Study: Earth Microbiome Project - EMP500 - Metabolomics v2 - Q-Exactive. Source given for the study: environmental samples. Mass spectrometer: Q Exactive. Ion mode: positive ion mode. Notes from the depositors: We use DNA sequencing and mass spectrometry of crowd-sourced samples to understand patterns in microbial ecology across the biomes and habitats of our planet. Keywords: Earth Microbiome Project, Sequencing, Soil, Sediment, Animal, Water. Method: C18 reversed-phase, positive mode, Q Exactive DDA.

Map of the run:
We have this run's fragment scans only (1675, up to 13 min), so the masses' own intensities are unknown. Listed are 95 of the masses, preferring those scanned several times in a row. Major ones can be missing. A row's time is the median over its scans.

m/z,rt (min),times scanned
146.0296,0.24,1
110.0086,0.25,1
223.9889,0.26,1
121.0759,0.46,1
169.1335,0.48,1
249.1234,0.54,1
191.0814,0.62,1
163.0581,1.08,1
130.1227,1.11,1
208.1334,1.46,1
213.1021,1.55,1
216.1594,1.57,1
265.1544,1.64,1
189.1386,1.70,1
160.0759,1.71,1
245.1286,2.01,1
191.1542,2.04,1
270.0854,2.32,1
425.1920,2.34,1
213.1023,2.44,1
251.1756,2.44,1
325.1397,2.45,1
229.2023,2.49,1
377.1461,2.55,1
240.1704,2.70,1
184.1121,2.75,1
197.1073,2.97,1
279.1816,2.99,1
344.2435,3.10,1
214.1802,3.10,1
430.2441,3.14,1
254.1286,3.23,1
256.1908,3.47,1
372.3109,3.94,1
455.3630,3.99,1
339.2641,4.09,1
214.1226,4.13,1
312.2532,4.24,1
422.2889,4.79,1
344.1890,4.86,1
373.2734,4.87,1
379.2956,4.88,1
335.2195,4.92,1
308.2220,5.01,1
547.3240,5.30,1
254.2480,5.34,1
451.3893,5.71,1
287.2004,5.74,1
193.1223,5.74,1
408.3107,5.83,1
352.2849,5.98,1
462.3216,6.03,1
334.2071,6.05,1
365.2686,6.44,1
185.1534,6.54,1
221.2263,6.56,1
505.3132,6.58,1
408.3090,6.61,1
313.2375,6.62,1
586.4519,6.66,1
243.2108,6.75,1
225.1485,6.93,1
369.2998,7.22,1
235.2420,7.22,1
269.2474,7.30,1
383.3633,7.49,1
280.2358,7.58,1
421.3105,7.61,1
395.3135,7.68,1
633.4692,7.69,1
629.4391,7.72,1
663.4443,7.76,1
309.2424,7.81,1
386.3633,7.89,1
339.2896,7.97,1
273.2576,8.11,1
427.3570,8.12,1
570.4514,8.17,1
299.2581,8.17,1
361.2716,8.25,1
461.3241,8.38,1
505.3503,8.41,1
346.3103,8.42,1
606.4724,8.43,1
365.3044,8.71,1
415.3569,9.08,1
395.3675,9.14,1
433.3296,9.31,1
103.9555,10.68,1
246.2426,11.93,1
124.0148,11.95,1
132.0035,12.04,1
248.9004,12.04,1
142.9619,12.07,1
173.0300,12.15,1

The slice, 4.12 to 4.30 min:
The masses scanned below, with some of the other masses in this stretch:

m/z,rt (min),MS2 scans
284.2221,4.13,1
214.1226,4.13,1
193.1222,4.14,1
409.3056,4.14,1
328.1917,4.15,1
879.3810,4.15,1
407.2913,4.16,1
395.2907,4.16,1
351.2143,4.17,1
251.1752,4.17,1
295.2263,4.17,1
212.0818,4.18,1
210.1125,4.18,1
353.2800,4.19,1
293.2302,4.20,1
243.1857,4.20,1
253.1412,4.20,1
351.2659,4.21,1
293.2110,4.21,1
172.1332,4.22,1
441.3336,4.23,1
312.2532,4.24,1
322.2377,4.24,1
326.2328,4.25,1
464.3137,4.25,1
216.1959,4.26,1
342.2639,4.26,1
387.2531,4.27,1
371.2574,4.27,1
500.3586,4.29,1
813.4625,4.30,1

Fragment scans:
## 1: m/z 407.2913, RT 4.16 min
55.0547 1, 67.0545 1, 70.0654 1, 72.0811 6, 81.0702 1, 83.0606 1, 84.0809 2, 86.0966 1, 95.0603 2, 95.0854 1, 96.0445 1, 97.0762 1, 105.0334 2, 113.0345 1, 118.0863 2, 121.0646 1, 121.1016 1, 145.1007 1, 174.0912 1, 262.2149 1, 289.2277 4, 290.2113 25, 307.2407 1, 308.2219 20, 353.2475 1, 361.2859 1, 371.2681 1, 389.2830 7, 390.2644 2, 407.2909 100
Tentative composition C23H39N2O4+.
Peaks:
  407.2909 precursor
  390.2644 C23H36NO4+ (NH3 lost)
  361.2859 C22H37N2O2+ (CH2O2 lost)
  308.2219 C18H30NO3+ (C5H9NO lost)
  290.2113 C18H28NO2+
  289.2277 C18H29N2O+
  174.0912 C11H12NO+
  121.0646 C8H9O+
  118.0863 C5H12NO2+
  113.0345 C4H5N2O2+
  105.0334 C7H5O+
  97.0762 C5H9N2+
  96.0445 C5H6NO+
  95.0854 C7H11+
  95.0603 C5H7N2+
  84.0809 C5H10N+
  81.0702 C6H9+
  72.0811 C4H10N+

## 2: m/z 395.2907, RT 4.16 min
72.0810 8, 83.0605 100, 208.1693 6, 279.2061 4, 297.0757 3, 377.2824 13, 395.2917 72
Ion C22H39N2O4+, likely [M+H]+ of C22H38N2O4; structure open.
Peaks:
  395.2917 precursor
  208.1693 C13H22NO+
  83.0605 C4H7N2+
  72.0810 C4H10N+

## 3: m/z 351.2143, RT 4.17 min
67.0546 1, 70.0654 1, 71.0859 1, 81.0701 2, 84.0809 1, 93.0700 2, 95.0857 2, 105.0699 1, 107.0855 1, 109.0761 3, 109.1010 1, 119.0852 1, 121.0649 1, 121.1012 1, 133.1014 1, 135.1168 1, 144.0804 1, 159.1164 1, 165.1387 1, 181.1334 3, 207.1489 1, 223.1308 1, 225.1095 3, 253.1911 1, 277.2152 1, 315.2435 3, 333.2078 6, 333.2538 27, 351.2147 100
Tentative composition C18H32NaO5+. Another ion of the same compound would help confirm this.

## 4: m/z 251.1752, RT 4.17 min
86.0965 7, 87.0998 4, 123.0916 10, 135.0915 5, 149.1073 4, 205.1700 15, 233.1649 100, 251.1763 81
Ion C14H23N2O2+, likely [M+H]+ of C14H22N2O2; structure open.
Peaks:
  251.1763 precursor
  233.1649 C14H21N2O+ (H2O lost)
  205.1700 C13H21N2+ (CH2O2 lost)
  135.0915 C8H11N2+
  123.0916 C7H11N2+
  86.0965 C5H12N+

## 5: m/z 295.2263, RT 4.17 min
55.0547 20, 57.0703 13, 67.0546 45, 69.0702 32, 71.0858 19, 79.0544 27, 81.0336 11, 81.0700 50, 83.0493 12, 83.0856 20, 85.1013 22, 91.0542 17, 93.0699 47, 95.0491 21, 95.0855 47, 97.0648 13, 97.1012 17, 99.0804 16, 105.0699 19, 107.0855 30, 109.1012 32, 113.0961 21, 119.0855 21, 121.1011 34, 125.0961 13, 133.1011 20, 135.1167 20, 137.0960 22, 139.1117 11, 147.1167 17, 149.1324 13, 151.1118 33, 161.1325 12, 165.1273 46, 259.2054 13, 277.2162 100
Lipid FA 18:3;O (C18H30O3, [M+H]+), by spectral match. Compound class: fatty acid.
Peaks:
  277.2162 C18H29O2+ (H2O lost)
  165.1273 C11H17O+
  161.1325 C12H17+
  151.1118 C10H15O+
  149.1324 C11H17+
  147.1167 C11H15+
  137.0960 C9H13O+
  135.1167 C10H15+
  133.1011 C10H13+
  125.0961 C8H13O+
  119.0855 C9H11+
  113.0961 C7H13O+
  109.1012 C8H13+
  107.0855 C8H11+
  105.0699 C8H9+
  99.0804 C6H11O+
  97.1012 C7H13+
  97.0648 C6H9O+
  95.0855 C7H11+
  95.0491 C6H7O+
  93.0699 C7H9+
  91.0542 C7H7+
  85.1013 C6H13+
  83.0856 C6H11+
  83.0493 C5H7O+
  81.0700 C6H9+
  81.0336 C5H5O+
  79.0544 C6H7+
  71.0858 C5H11+
  69.0702 C5H9+
  67.0546 C5H7+
  57.0703 C4H9+
  55.0547 C4H7+

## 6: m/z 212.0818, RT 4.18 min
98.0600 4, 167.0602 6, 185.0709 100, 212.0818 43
Ion C12H10N3O+, likely [M+H]+ of C12H9N3O; structure open.
Structure candidates for C12H9N3O [M+H]+, most likely first:
  22% 3-iminophenoxazin-2-amine, N=c1cc2oc3ccccc3nc-2cc1N
  78% not listed
Peaks:
  212.0818 precursor
  185.0709 C11H9N2O+ (HCN lost)
  167.0602 C11H7N2+ (CH3NO lost)

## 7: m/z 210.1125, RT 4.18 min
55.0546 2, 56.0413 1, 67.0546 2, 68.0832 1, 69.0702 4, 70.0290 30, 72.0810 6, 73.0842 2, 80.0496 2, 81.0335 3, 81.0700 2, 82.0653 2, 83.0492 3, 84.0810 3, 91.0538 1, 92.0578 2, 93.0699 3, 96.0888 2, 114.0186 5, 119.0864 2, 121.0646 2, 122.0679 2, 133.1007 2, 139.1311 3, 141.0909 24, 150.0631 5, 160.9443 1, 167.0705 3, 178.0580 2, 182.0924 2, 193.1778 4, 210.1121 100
Ion formula C11H16NO3+; adduct and structure open.
Peaks:
  210.1121 precursor
  167.0705 C9H11O3+ (C2H5N lost)
  141.0909 C8H13O2+ (C3H3NO lost)
  133.1007 C10H13+ (CH3NO3 lost)
  121.0646 C8H9O+ (C3H7NO2 lost)
  119.0864 C9H11+ (C2H5NO3 lost)
  114.0186 C4H4NO3+ (C7H12 lost)
  93.0699 C7H9+
  91.0538 C7H7+
  84.0810 C5H10N+
  83.0492 C5H7O+
  82.0653 C5H8N+
  81.0700 C6H9+
  81.0335 C5H5O+
  80.0496 C5H6N+
  72.0810 C4H10N+
  70.0290 C3H4NO+
  69.0702 C5H9+
  67.0546 C5H7+
  55.0546 C4H7+

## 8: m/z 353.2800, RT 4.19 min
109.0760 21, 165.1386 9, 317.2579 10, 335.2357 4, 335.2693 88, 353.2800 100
Ion formula C20H37N2O3+; adduct and structure open.
Peaks:
  353.2800 precursor
  335.2693 C20H35N2O2+ (H2O lost)
  317.2579 C20H33N2O+ (2 H2O lost)
  165.1386 C10H17N2+
  109.0760 C6H9N2+

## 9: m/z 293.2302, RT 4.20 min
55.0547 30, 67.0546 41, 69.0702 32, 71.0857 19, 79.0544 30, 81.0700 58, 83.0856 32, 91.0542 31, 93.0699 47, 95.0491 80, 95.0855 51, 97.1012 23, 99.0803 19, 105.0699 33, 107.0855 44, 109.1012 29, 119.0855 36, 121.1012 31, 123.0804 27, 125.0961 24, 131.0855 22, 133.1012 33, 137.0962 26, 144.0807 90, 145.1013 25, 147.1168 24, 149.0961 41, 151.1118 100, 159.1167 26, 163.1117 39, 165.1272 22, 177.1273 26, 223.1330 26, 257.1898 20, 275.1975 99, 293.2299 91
By mass alone: 147.1168 C11H15+, 133.1012 C10H13+, 119.0855 C9H11+, 109.1012 C8H13+, 107.0855 C8H11+, 105.0699 C8H9+, 97.1012 C7H13+, 95.0855 C7H11+, 93.0699 C7H9+, 91.0542 C7H7+, 83.0856 C6H11+, 81.0700 C6H9+, 79.0544 C6H7+, 71.0857 C5H11+, 69.0702 C5H9+, 67.0546 C5H7+, 55.0547 C4H7+. No confident formula. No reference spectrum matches.

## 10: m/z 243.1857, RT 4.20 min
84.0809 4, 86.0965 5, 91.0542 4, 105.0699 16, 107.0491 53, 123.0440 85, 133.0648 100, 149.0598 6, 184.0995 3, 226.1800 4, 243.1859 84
By mass alone: 105.0699 C8H9+. No confident formula. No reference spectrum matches.

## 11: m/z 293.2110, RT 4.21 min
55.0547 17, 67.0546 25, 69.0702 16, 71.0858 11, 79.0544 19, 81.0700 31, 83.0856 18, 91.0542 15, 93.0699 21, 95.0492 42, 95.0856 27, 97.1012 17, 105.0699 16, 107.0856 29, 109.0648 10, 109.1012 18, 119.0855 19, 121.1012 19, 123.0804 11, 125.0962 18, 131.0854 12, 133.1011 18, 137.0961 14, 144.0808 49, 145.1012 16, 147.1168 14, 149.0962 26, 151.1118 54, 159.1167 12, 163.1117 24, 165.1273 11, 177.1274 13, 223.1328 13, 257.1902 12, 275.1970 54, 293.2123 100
Ion formula C18H29O3+; adduct and structure open. Class: Fatty Acyls.
Peaks:
  293.2123 precursor
  257.1902 C18H25O+ (2 H2O lost)
  223.1328 C13H19O3+ (C5H10 lost)
  177.1274 C12H17O+
  165.1273 C11H17O+
  163.1117 C11H15O+
  159.1167 C12H15+
  151.1118 C10H15O+
  149.0962 C10H13O+
  147.1168 C11H15+
  145.1012 C11H13+
  137.0961 C9H13O+
  133.1011 C10H13+
  131.0854 C10H11+
  125.0962 C8H13O+
  123.0804 C8H11O+
  119.0855 C9H11+
  109.1012 C8H13+
  109.0648 C7H9O+
  107.0856 C8H11+
  105.0699 C8H9+
  97.1012 C7H13+
  95.0856 C7H11+
  95.0492 C6H7O+
  93.0699 C7H9+
  91.0542 C7H7+
  83.0856 C6H11+
  81.0700 C6H9+
  79.0544 C6H7+
  71.0858 C5H11+
  69.0702 C5H9+
  67.0546 C5H7+
  55.0547 C4H7+

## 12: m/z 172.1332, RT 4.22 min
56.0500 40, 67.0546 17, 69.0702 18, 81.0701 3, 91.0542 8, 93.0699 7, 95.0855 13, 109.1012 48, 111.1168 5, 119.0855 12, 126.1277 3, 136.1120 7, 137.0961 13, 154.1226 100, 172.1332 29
Ion formula C9H18NO2+; adduct and structure open.
Peaks:
  172.1332 precursor
  154.1226 C9H16NO+ (H2O lost)
  137.0961 C9H13O+ (H2O + NH3 lost)
  136.1120 C9H14N+ (2 H2O lost)
  119.0855 C9H11+ (2 H2O + NH3 lost)
  111.1168 C8H15+ (CH3NO2 lost)
  109.1012 C8H13+ (CH5NO2 lost)
  95.0855 C7H11+ (C2H7NO2 lost)
  93.0699 C7H9+
  91.0542 C7H7+
  69.0702 C5H9+
  67.0546 C5H7+
  56.0500 C3H6N+

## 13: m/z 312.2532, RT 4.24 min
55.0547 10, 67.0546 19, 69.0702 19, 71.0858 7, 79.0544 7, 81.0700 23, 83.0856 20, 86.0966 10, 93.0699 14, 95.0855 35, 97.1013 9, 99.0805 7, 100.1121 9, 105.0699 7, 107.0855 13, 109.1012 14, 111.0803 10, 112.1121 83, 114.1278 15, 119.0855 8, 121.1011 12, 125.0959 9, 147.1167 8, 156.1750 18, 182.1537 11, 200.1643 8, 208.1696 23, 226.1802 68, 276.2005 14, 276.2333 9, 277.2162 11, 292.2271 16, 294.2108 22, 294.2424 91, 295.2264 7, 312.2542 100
Ion formula C18H34NO3+; adduct and structure open.
Peaks:
  312.2542 precursor
  295.2264 C18H31O3+ (NH3 lost)
  294.2424 C18H32NO2+ (H2O lost)
  277.2162 C18H29O2+ (H2O + NH3 lost)
  226.1802 C13H24NO2+ (C5H10O lost)
  208.1696 C13H22NO+
  200.1643 C11H22NO2+
  182.1537 C11H20NO+
  156.1750 C10H22N+
  147.1167 C11H15+
  125.0959 C8H13O+
  119.0855 C9H11+
  114.1278 C7H16N+
  112.1121 C7H14N+
  111.0803 C7H11O+
  109.1012 C8H13+
  107.0855 C8H11+
  105.0699 C8H9+
  100.1121 C6H14N+
  99.0805 C6H11O+
  97.1013 C7H13+
  95.0855 C7H11+
  93.0699 C7H9+
  86.0966 C5H12N+
  83.0856 C6H11+
  81.0700 C6H9+
  79.0544 C6H7+
  71.0858 C5H11+
  69.0702 C5H9+
  67.0546 C5H7+
  55.0547 C4H7+

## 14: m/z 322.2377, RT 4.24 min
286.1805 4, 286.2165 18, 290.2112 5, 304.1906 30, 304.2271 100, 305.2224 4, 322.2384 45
Ion C19H32NO3+, likely [M+H]+ of C19H31NO3; structure open.
Peaks:
  322.2384 precursor
  304.2271 C19H30NO2+ (H2O lost)
  290.2112 C18H28NO2+ (CH4O lost)
  286.2165 C19H28NO+ (2 H2O lost)

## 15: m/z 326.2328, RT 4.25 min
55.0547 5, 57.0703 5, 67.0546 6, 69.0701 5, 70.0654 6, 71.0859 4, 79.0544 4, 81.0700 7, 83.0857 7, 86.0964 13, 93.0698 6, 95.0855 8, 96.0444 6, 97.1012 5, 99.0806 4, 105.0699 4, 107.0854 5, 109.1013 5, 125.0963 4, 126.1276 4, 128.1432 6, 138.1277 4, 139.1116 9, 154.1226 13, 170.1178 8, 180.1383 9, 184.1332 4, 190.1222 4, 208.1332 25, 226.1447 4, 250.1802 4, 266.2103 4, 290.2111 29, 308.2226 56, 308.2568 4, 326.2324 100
Ion formula C18H32NO4+; adduct and structure open.
Peaks:
  326.2324 precursor
  308.2226 C18H30NO3+ (H2O lost)
  290.2111 C18H28NO2+ (2 H2O lost)
  250.1802 C15H24NO2+ (C3H8O2 lost)
  226.1447 C12H20NO3+
  208.1332 C12H18NO2+
  184.1332 C10H18NO2+
  180.1383 C11H18NO+
  170.1178 C9H16NO2+
  154.1226 C9H16NO+
  139.1116 C9H15O+
  138.1277 C9H16N+
  128.1432 C8H18N+
  126.1276 C8H16N+
  125.0963 C8H13O+
  109.1013 C8H13+
  107.0854 C8H11+
  105.0699 C8H9+
  99.0806 C6H11O+
  97.1012 C7H13+
  96.0444 C5H6NO+
  95.0855 C7H11+
  93.0698 C7H9+
  86.0964 C5H12N+
  83.0857 C6H11+
  81.0700 C6H9+
  79.0544 C6H7+
  71.0859 C5H11+
  70.0654 C4H8N+
  69.0701 C5H9+
  67.0546 C5H7+
  57.0703 C4H9+
  55.0547 C4H7+

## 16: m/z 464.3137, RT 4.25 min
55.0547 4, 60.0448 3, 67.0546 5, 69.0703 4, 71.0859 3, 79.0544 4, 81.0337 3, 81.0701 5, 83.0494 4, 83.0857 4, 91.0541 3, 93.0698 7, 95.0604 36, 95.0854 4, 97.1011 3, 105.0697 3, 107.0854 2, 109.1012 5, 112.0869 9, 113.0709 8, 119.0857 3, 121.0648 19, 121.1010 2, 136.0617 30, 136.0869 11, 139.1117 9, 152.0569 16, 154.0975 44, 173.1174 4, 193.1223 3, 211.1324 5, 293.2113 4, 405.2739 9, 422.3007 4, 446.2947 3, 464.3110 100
Tentative composition C28H43NNaO3+. Another ion of the same compound would help confirm this.

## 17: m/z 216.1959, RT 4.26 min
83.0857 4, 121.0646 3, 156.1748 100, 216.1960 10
Ion C12H26NO2+, likely [M+H]+ of C12H25NO2; structure open. Class: Carboxylic acids and derivatives.
Peaks:
  216.1960 precursor
  156.1748 C10H22N+ (C2H4O2 lost)
  83.0857 C6H11+

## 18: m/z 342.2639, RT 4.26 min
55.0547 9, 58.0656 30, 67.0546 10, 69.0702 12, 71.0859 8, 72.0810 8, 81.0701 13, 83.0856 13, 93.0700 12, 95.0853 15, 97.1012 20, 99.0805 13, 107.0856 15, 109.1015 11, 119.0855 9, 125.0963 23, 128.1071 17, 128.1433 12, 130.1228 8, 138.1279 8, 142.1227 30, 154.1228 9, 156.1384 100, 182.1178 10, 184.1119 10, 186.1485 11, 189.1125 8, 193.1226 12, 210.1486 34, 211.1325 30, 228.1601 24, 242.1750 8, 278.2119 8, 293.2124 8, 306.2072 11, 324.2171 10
Tentative composition C19H36NO4+.
Peaks:
  278.2119 C17H28NO2+
  242.1750 C13H24NO3+
  228.1601 C12H22NO3+
  211.1325 C12H19O3+
  210.1486 C12H20NO2+
  189.1125 C9H17O4+
  186.1485 C10H20NO2+
  184.1119 C13H14N+
  182.1178 C10H16NO2+
  156.1384 C9H18NO+
  154.1228 C9H16NO+
  142.1227 C8H16NO+
  138.1279 C9H16N+
  130.1228 C7H16NO+
  128.1433 C8H18N+
  128.1071 C7H14NO+
  125.0963 C8H13O+
  119.0855 C9H11+
  109.1015 C8H13+
  107.0856 C8H11+
  99.0805 C6H11O+
  97.1012 C7H13+
  95.0853 C7H11+
  93.0700 C7H9+
  83.0856 C6H11+
  81.0701 C6H9+
  72.0810 C4H10N+
  71.0859 C5H11+
  69.0702 C5H9+
  67.0546 C5H7+
  58.0656 C3H8N+
  55.0547 C4H7+

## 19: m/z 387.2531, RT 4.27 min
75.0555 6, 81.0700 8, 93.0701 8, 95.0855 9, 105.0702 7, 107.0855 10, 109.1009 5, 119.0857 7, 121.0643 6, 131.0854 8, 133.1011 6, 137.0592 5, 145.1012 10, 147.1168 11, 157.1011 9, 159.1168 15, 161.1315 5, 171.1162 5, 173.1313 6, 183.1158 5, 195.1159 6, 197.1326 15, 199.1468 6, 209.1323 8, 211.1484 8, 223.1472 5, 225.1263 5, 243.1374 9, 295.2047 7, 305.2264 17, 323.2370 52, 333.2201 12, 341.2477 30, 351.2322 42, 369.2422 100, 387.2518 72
Ion formula C24H35O4+; adduct and structure open. Class: Steroids and steroid derivatives.
Peaks:
  387.2518 precursor
  369.2422 C24H33O3+ (H2O lost)
  351.2322 C24H31O2+ (2 H2O lost)
  341.2477 C23H33O2+ (CH2O2 lost)
  323.2370 C23H31O+ (CH2O2 + H2O lost)
  305.2264 C23H29+
  295.2047 C21H27O+ (C3H8O3 lost)
  243.1374 C16H19O2+
  223.1472 C17H19+
  211.1484 C16H19+
  209.1323 C16H17+
  197.1326 C15H17+
  195.1159 C15H15+
  171.1162 C13H15+
  159.1168 C12H15+
  157.1011 C12H13+
  147.1168 C11H15+
  145.1012 C11H13+
  137.0592 C8H9O2+
  133.1011 C10H13+
  131.0854 C10H11+
  121.0643 C8H9O+
  119.0857 C9H11+
  109.1009 C8H13+
  107.0855 C8H11+
  105.0702 C8H9+
  95.0855 C7H11+
  93.0701 C7H9+
  81.0700 C6H9+

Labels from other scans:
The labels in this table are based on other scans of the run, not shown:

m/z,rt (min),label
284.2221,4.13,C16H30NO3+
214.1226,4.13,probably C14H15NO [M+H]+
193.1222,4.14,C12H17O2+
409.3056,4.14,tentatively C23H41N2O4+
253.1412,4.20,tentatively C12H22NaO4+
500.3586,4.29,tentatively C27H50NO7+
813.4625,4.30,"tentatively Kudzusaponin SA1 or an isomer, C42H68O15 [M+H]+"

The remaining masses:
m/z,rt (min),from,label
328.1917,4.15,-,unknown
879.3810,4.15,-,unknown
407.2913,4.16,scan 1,tentatively C23H39N2O4+
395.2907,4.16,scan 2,probably C22H38N2O4 [M+H]+
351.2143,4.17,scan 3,tentatively C18H32NaO5+
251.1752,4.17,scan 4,probably C14H22N2O2 [M+H]+
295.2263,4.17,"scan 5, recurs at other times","putatively FA 18:3;O, C18H30O3 [M+H]+ (perhaps background, or a peak's tail)"
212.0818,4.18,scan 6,probably C12H9N3O [M+H]+
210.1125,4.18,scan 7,C11H16NO3+
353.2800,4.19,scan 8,C20H37N2O3+
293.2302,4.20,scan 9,unknown
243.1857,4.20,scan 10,unknown
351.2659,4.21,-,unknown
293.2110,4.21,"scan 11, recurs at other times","C18H29O3+ (perhaps background, or a peak's tail)"
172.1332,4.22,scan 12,C9H18NO2+
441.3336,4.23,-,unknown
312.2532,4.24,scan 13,C18H34NO3+
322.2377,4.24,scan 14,probably C19H31NO3 [M+H]+
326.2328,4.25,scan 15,C18H32NO4+
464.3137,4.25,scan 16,tentatively C28H43NNaO3+
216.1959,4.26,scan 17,probably C12H25NO2 [M+H]+
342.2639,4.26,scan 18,tentatively C19H36NO4+
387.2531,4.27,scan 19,C24H35O4+
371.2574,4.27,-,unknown